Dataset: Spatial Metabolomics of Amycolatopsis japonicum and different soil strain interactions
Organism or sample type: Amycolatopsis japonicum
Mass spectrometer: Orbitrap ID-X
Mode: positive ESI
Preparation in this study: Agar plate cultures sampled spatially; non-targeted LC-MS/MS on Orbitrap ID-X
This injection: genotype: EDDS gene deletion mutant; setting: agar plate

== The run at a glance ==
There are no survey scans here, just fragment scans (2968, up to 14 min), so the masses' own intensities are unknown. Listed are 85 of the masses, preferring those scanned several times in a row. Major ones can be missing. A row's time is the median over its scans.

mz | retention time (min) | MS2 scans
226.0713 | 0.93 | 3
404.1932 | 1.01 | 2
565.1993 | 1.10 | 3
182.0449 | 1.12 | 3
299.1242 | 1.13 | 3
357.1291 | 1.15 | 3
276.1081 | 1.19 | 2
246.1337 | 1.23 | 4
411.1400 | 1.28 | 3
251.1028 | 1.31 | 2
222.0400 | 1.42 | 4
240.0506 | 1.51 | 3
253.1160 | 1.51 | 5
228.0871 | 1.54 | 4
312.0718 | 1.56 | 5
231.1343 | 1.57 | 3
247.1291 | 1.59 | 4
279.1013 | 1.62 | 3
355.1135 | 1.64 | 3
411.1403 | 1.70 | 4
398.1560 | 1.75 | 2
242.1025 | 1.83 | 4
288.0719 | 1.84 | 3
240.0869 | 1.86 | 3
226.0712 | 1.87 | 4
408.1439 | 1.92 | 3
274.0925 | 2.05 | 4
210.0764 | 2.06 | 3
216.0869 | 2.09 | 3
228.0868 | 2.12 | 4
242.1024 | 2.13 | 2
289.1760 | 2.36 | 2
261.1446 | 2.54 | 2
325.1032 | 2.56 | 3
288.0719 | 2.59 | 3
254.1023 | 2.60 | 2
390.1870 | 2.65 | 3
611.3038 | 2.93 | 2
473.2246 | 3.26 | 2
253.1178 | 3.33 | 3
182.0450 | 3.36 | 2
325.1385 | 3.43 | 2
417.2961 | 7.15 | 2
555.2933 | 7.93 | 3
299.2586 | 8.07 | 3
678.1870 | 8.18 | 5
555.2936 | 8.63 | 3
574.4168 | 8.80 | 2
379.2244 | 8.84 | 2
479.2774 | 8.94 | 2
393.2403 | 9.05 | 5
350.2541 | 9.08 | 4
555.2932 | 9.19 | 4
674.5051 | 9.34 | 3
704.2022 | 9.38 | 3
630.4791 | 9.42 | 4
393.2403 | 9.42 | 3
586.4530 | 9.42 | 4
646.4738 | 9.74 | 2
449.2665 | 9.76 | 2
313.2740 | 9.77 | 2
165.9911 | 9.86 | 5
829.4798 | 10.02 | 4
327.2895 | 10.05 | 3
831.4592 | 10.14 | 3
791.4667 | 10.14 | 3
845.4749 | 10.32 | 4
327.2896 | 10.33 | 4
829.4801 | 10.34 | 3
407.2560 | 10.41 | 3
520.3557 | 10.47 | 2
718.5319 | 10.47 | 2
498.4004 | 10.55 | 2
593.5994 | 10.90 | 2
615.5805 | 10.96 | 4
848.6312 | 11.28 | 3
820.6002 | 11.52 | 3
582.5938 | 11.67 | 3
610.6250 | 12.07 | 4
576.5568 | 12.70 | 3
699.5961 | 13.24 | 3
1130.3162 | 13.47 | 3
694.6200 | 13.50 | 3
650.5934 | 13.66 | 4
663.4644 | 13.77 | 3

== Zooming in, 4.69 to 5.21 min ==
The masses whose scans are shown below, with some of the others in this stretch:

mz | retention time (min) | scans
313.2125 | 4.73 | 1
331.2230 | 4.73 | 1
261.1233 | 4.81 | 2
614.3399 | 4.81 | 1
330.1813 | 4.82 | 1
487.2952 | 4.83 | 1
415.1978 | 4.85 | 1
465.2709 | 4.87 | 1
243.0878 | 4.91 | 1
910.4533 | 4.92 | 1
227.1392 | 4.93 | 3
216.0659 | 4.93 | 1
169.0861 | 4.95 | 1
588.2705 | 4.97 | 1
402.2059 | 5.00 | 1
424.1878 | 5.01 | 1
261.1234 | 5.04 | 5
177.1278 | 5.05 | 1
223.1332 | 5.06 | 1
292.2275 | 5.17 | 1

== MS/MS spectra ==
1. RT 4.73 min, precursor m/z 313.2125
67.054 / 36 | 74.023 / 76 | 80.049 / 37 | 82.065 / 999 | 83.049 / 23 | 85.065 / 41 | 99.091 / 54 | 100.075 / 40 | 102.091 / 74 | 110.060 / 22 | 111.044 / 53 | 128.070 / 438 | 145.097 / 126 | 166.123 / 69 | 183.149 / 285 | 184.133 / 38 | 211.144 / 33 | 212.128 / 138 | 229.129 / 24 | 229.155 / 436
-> C16H29N2O4+; most likely C16H28N2O4 as [M+H]+. No structure assigned. (p = 0.95).
Peak formulas, by exact mass: 74.023 = C2H4NO2+ | 82.065 = C5H8N+ | 85.065 = C5H9O+ | 99.091 = C5H11N2+ | 100.075 = C5H10NO+ | 102.091 = C5H12NO+ | 111.044 = C6H7O2+ | 128.070 = C6H10NO2+ | 145.097 = C6H13N2O2+ | 166.123 = C10H16NO+ | 183.149 = C10H19N2O+ | 212.128 = C11H18NO3+ | 229.155 = C11H21N2O3+ loss of C5H8O

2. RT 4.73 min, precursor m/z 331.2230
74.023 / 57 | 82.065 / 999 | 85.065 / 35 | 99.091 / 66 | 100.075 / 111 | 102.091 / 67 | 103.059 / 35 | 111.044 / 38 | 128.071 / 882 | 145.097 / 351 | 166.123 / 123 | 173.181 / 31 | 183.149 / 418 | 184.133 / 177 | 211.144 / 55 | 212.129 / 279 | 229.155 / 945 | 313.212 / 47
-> C16H31N2O5+; most likely C16H30N2O5 as [M+H]+. No structure assigned. (p = 0.99). Likely class: Carboxylic acids and derivatives.
Peak formulas, by exact mass: 74.023 = C2H4NO2+ | 82.065 = C5H8N+ | 99.091 = C5H11N2+ | 100.075 = C5H10NO+ | 102.091 = C5H12NO+ | 128.071 = C6H10NO2+ | 145.097 = C6H13N2O2+ | 166.123 = C10H16NO+ | 183.149 = C10H19N2O+ | 184.133 = C10H18NO2+ | 211.144 = C11H19N2O2+ | 212.129 = C11H18NO3+ | 229.155 = C11H21N2O3+ | 313.212 = C16H29N2O4+ loss of H2O

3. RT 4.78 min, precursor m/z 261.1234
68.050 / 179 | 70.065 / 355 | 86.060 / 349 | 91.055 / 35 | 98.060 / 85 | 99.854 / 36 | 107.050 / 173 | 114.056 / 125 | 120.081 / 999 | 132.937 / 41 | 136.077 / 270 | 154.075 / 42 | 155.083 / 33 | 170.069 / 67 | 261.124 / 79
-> C14H17N2O3+; most likely C14H16N2O3 as [M+H]+. No structure assigned. (p = 0.94). Likely class: Carboxylic acids and derivatives.
Peak formulas, by exact mass: 68.050 = C4H6N+ | 70.065 = C4H8N+ | 86.060 = C4H8NO+ | 98.060 = C5H8NO+ | 107.050 = C7H7O+ | 114.056 = C5H8NO2+ | 120.081 = C8H10N+ | 261.124 = C14H17N2O3+ precursor

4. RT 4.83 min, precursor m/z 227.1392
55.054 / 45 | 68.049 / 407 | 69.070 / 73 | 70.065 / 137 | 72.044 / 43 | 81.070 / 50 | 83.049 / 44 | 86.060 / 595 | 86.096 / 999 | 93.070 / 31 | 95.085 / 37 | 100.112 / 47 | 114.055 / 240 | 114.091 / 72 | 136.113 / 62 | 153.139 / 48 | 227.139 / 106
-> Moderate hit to cyclo(L-Leu-L-4-Hyp), CC(C)CC1NC(=O)C2CC(O)CN2C1=O; C11H18N2O3 as [M+H]+. The formula is firmer than the structure.
Peak formulas, by exact mass: 68.049 = C4H6N+ | 69.070 = C5H9+ | 70.065 = C4H8N+ | 72.044 = C3H6NO+ | 81.070 = C6H9+ | 86.060 = C4H8NO+ | 86.096 = C5H12N+ | 93.070 = C7H9+ | 114.055 = C5H8NO2+ | 114.091 = C6H12NO+ | 136.113 = C9H14N+ loss of C2H5NO3 | 153.139 = C9H17N2+ loss of C2H2O3 | 227.139 = C11H19N2O3+ precursor

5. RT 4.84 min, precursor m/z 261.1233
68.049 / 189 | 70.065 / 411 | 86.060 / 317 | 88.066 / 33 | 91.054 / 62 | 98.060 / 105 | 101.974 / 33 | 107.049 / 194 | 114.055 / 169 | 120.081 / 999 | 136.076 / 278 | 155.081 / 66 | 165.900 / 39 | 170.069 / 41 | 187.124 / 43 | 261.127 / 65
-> Ion formula C14H17N2O3+; adduct and structure open. (p = 1.00). Likely class: Carboxylic acids and derivatives.
Peak formulas, by exact mass: 68.049 = C4H6N+ | 70.065 = C4H8N+ | 86.060 = C4H8NO+ | 91.054 = C7H7+ | 98.060 = C5H8NO+ | 107.049 = C7H7O+ | 114.055 = C5H8NO2+ | 120.081 = C8H10N+ | 136.076 = C8H10NO+ | 155.081 = C7H11N2O2+ | 187.124 = C12H15N2+ loss of C2H2O3

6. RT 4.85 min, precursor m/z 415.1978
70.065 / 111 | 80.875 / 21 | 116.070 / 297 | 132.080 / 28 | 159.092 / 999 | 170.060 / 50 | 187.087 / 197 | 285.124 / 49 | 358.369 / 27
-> C21H27N4O5+; most likely C21H26N4O5 as [M+H]+. No structure assigned. (p = 0.99). Likely class: Carboxylic acids and derivatives.
Peak formulas, by exact mass: 70.065 = C4H8N+ | 116.070 = C5H10NO2+ | 159.092 = C10H11N2+ | 170.060 = C11H8NO+ | 187.087 = C11H11N2O+ | 285.124 = C16H17N2O3+

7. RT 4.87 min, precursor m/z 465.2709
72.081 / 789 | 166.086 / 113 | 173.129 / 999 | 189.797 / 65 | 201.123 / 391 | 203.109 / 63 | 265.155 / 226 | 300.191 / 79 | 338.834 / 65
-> C23H37N4O6+; most likely C23H36N4O6 as [M+H]+. No structure assigned. (p = 0.97). Likely class: Polypeptides.
Candidates for C23H36N4O6 [M+H]+, with the chance of each: CCC(C)C(NC(=O)C(N)CO)C(=O)NC(C(=O)NC(Cc1ccccc1)C(=O)O)C(C)C (in silico), p=0.09 | CC(C)CC(NC(=O)C(N)CO)C(=O)NC(C(=O)NC(Cc1ccccc1)C(=O)O)C(C)C (in silico), p=0.04 | not listed, p=0.87
Peak formulas, by exact mass: 72.081 = C4H10N+ | 166.086 = C9H12NO2+ | 173.129 = C8H17N2O2+ | 201.123 = C9H17N2O3+ | 265.155 = C14H21N2O3+ | 300.191 = C14H26N3O4+

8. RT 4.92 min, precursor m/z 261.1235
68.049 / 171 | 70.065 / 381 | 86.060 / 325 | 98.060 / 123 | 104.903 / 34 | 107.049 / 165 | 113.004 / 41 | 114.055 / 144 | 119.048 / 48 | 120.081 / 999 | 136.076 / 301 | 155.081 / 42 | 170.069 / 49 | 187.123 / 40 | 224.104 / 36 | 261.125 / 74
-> Ion formula C14H17N2O3+; adduct and structure open. (p = 1.00). Likely class: Carboxylic acids and derivatives.
Peak formulas, by exact mass: 68.049 = C4H6N+ | 70.065 = C4H8N+ | 86.060 = C4H8NO+ | 98.060 = C5H8NO+ | 107.049 = C7H7O+ | 114.055 = C5H8NO2+ | 119.048 = C8H7O+ | 120.081 = C8H10N+ | 136.076 = C8H10NO+ | 155.081 = C7H11N2O2+ | 187.123 = C12H15N2+ loss of C2H2O3 | 261.125 = C14H17N2O3+ precursor

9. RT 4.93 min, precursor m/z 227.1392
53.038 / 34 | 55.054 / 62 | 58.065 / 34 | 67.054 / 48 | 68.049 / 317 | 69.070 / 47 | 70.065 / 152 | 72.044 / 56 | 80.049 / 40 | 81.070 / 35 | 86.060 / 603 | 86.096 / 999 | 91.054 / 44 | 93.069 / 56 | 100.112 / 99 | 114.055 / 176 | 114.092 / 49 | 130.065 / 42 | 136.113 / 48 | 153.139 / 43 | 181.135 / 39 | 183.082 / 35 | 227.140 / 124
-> C11H18N2O3, [M+H]+: cyclo(L-Leu-L-4-Hyp) or an isomer (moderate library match). CC(C)CC1NC(=O)C2CC(O)CN2C1=O.
Peak formulas, by exact mass: 58.065 = C3H8N+ | 67.054 = C5H7+ | 68.049 = C4H6N+ | 69.070 = C5H9+ | 70.065 = C4H8N+ | 72.044 = C3H6NO+ | 80.049 = C5H6N+ | 81.070 = C6H9+ | 86.060 = C4H8NO+ | 86.096 = C5H12N+ | 93.069 = C7H9+ | 114.055 = C5H8NO2+ | 114.092 = C6H12NO+ | 136.113 = C9H14N+ loss of C2H5NO3 | 153.139 = C9H17N2+ loss of C2H2O3 | 227.140 = C11H19N2O3+ precursor

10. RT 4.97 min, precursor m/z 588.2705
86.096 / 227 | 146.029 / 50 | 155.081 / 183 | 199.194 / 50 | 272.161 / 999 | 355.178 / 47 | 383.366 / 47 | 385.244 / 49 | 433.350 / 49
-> By mass alone: 155.081 C7H11N2O2+, 86.096 C5H12N+. Often a marker: 86.096 (leucine or isoleucine immonium); isomers are possible. Formula: undetermined. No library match.

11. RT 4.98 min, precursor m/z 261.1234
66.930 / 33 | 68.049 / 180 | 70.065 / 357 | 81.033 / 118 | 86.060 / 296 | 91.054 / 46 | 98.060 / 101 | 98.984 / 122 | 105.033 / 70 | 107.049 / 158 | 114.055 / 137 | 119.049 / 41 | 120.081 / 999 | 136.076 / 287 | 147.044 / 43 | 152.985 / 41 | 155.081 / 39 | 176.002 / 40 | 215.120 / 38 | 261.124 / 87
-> Ion formula C14H17N2O3+; adduct and structure open. (p = 1.00). Likely class: Carboxylic acids and derivatives.
Peak formulas, by exact mass: 68.049 = C4H6N+ | 70.065 = C4H8N+ | 81.033 = C5H5O+ | 86.060 = C4H8NO+ | 91.054 = C7H7+ | 98.060 = C5H8NO+ | 105.033 = C7H5O+ | 107.049 = C7H7O+ | 114.055 = C5H8NO2+ | 119.049 = C8H7O+ | 120.081 = C8H10N+ | 136.076 = C8H10NO+ | 147.044 = C9H7O2+ | 261.124 = C14H17N2O3+ precursor

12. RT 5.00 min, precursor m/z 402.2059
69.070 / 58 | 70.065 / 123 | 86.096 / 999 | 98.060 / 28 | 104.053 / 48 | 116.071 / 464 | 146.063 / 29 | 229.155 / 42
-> C18H32N3O5S+; most likely C18H31N3O5S as [M+H]+. No structure assigned. (p = 0.96). Likely class: Carboxylic acids and derivatives.
Candidates for C18H31N3O5S [M+H]+, with the chance of each: CCC(C)C(NC(=O)C(CCSC)NC(C)=O)C(=O)N1CCCC1C(=O)O (in silico), p=0.20 | CSCCC(NC(C)=O)C(=O)NC(CC(C)C)C(=O)N1CCCC1C(=O)O (in silico), p=0.03 | not listed, p=0.77
Peak formulas, by exact mass: 69.070 = C5H9+ | 70.065 = C4H8N+ | 86.096 = C5H12N+ | 104.053 = C4H10NS+ | 116.071 = C5H10NO2+ | 229.155 = C11H21N2O3+

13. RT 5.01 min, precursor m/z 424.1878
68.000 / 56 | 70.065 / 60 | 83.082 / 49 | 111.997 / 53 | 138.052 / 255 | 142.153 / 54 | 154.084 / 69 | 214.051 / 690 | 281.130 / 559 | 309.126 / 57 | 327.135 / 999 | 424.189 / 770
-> Appears at about the same time as scan 12, and together they fit one molecule, C18H31N3O5S, as [M+H]+ there and [M+Na]+ here. So this ion is probably C18H31N3NaO5S+.
Peak formulas, by exact mass: 70.065 = C4H8N+ | 111.997 = C3H2N3S+ | 138.052 = C5H9NNaO2+ | 154.084 = C6H13NNaO2+ | 214.051 = C7H13NNaO3S+ | 309.126 = C15H21N2O3S+ | 327.135 = C13H24N2NaO4S+ loss of C5H7NO | 424.189 = C18H31N3NaO5S+ precursor

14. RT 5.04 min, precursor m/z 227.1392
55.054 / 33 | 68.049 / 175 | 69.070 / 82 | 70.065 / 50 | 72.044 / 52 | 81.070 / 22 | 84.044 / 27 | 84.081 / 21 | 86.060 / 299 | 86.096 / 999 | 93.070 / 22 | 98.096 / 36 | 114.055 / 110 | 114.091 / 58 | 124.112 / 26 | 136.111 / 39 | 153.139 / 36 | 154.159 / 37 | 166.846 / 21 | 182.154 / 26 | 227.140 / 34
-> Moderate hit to cyclo(L-Leu-L-4-Hyp), CC(C)CC1NC(=O)C2CC(O)CN2C1=O; C11H18N2O3 as [M+H]+. The formula is firmer than the structure.
Peak formulas, by exact mass: 68.049 = C4H6N+ | 86.060 = C4H8NO+ | 86.096 = C5H12N+ | 114.055 = C5H8NO2+ | 114.091 = C6H12NO+ | 136.111 = C9H14N+ loss of C2H5NO3 | 153.139 = C9H17N2+ loss of C2H2O3 | 227.140 = C11H19N2O3+ precursor

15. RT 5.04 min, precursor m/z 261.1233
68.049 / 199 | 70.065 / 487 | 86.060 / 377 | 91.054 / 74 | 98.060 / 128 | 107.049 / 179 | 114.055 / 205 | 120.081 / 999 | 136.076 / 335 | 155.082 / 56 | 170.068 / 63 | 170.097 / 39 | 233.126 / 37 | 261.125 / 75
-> Ion formula C14H17N2O3+; adduct and structure open. (p = 1.00). Likely class: Carboxylic acids and derivatives.
Peak formulas, by exact mass: 68.049 = C4H6N+ | 70.065 = C4H8N+ | 86.060 = C4H8NO+ | 91.054 = C7H7+ | 98.060 = C5H8NO+ | 107.049 = C7H7O+ | 114.055 = C5H8NO2+ | 120.081 = C8H10N+ | 136.076 = C8H10NO+ | 155.082 = C7H11N2O2+ | 261.125 = C14H17N2O3+ precursor

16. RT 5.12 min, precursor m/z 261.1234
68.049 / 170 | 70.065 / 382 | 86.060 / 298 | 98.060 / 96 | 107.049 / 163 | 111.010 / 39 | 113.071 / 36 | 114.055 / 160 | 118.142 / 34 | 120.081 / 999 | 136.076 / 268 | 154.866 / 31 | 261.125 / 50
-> Ion formula C14H17N2O3+; adduct and structure open. (p = 1.00). Likely class: Carboxylic acids and derivatives.
Peak formulas, by exact mass: 68.049 = C4H6N+ | 70.065 = C4H8N+ | 86.060 = C4H8NO+ | 98.060 = C5H8NO+ | 107.049 = C7H7O+ | 114.055 = C5H8NO2+ | 120.081 = C8H10N+ | 136.076 = C8H10NO+ | 261.125 = C14H17N2O3+ precursor

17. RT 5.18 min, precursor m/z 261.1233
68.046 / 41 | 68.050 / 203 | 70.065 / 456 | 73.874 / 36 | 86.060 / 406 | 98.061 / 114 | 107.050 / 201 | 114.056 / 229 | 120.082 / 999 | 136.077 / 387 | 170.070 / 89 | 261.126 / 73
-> C14H17N2O3+; most likely C14H16N2O3 as [M+H]+. No structure assigned. (p = 0.94). Likely class: Carboxylic acids and derivatives.
Peak formulas, by exact mass: 68.050 = C4H6N+ | 70.065 = C4H8N+ | 86.060 = C4H8NO+ | 98.061 = C5H8NO+ | 107.050 = C7H7O+ | 114.056 = C5H8NO2+ | 120.082 = C8H10N+ | 136.077 = C8H10NO+ | 261.126 = C14H17N2O3+ precursor

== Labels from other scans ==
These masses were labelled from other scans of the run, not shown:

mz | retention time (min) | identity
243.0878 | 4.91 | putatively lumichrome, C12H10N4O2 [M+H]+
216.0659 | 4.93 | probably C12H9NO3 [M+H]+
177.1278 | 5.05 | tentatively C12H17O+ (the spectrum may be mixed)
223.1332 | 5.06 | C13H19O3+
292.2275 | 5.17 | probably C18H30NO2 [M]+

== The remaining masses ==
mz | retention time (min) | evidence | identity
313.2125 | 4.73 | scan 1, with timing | probably [M+H-H2O]+ of the molecule that gives 331.2230 (C16H30N2O5)
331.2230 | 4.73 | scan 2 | probably C16H30N2O5 [M+H]+
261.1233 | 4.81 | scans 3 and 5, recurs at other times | probably C14H16N2O3 [M+H]+ (perhaps background, or a peak's tail)
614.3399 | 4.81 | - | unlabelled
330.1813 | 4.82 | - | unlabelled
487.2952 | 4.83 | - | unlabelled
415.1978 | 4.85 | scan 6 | probably C21H26N4O5 [M+H]+
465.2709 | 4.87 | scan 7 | probably C23H36N4O6 [M+H]+
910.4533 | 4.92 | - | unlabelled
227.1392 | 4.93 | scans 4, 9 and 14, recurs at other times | tentatively cyclo(L-Leu-L-4-Hyp) or an isomer, C11H18N2O3 [M+H]+ (perhaps background, or a peak's tail)
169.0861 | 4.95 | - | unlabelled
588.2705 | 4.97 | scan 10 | unlabelled
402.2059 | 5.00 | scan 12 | probably C18H31N3O5S [M+H]+
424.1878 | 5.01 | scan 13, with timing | probably [M+Na]+ of the molecule that gives 402.2059 (C18H31N3O5S)
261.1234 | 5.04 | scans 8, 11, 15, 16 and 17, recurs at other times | probably C14H16N2O3 [M+H]+ (perhaps background, or a peak's tail)

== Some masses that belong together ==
- At 4.73 min, 2 masses probably come from one molecule, C16H30N2O5: 331.2230 [M+H]+ and 313.2125 [M+H-H2O]+.
- At 5.00 min, 2 masses probably come from one molecule, C18H31N3O5S: 402.2059 [M+H]+ and 424.1878 [M+Na]+.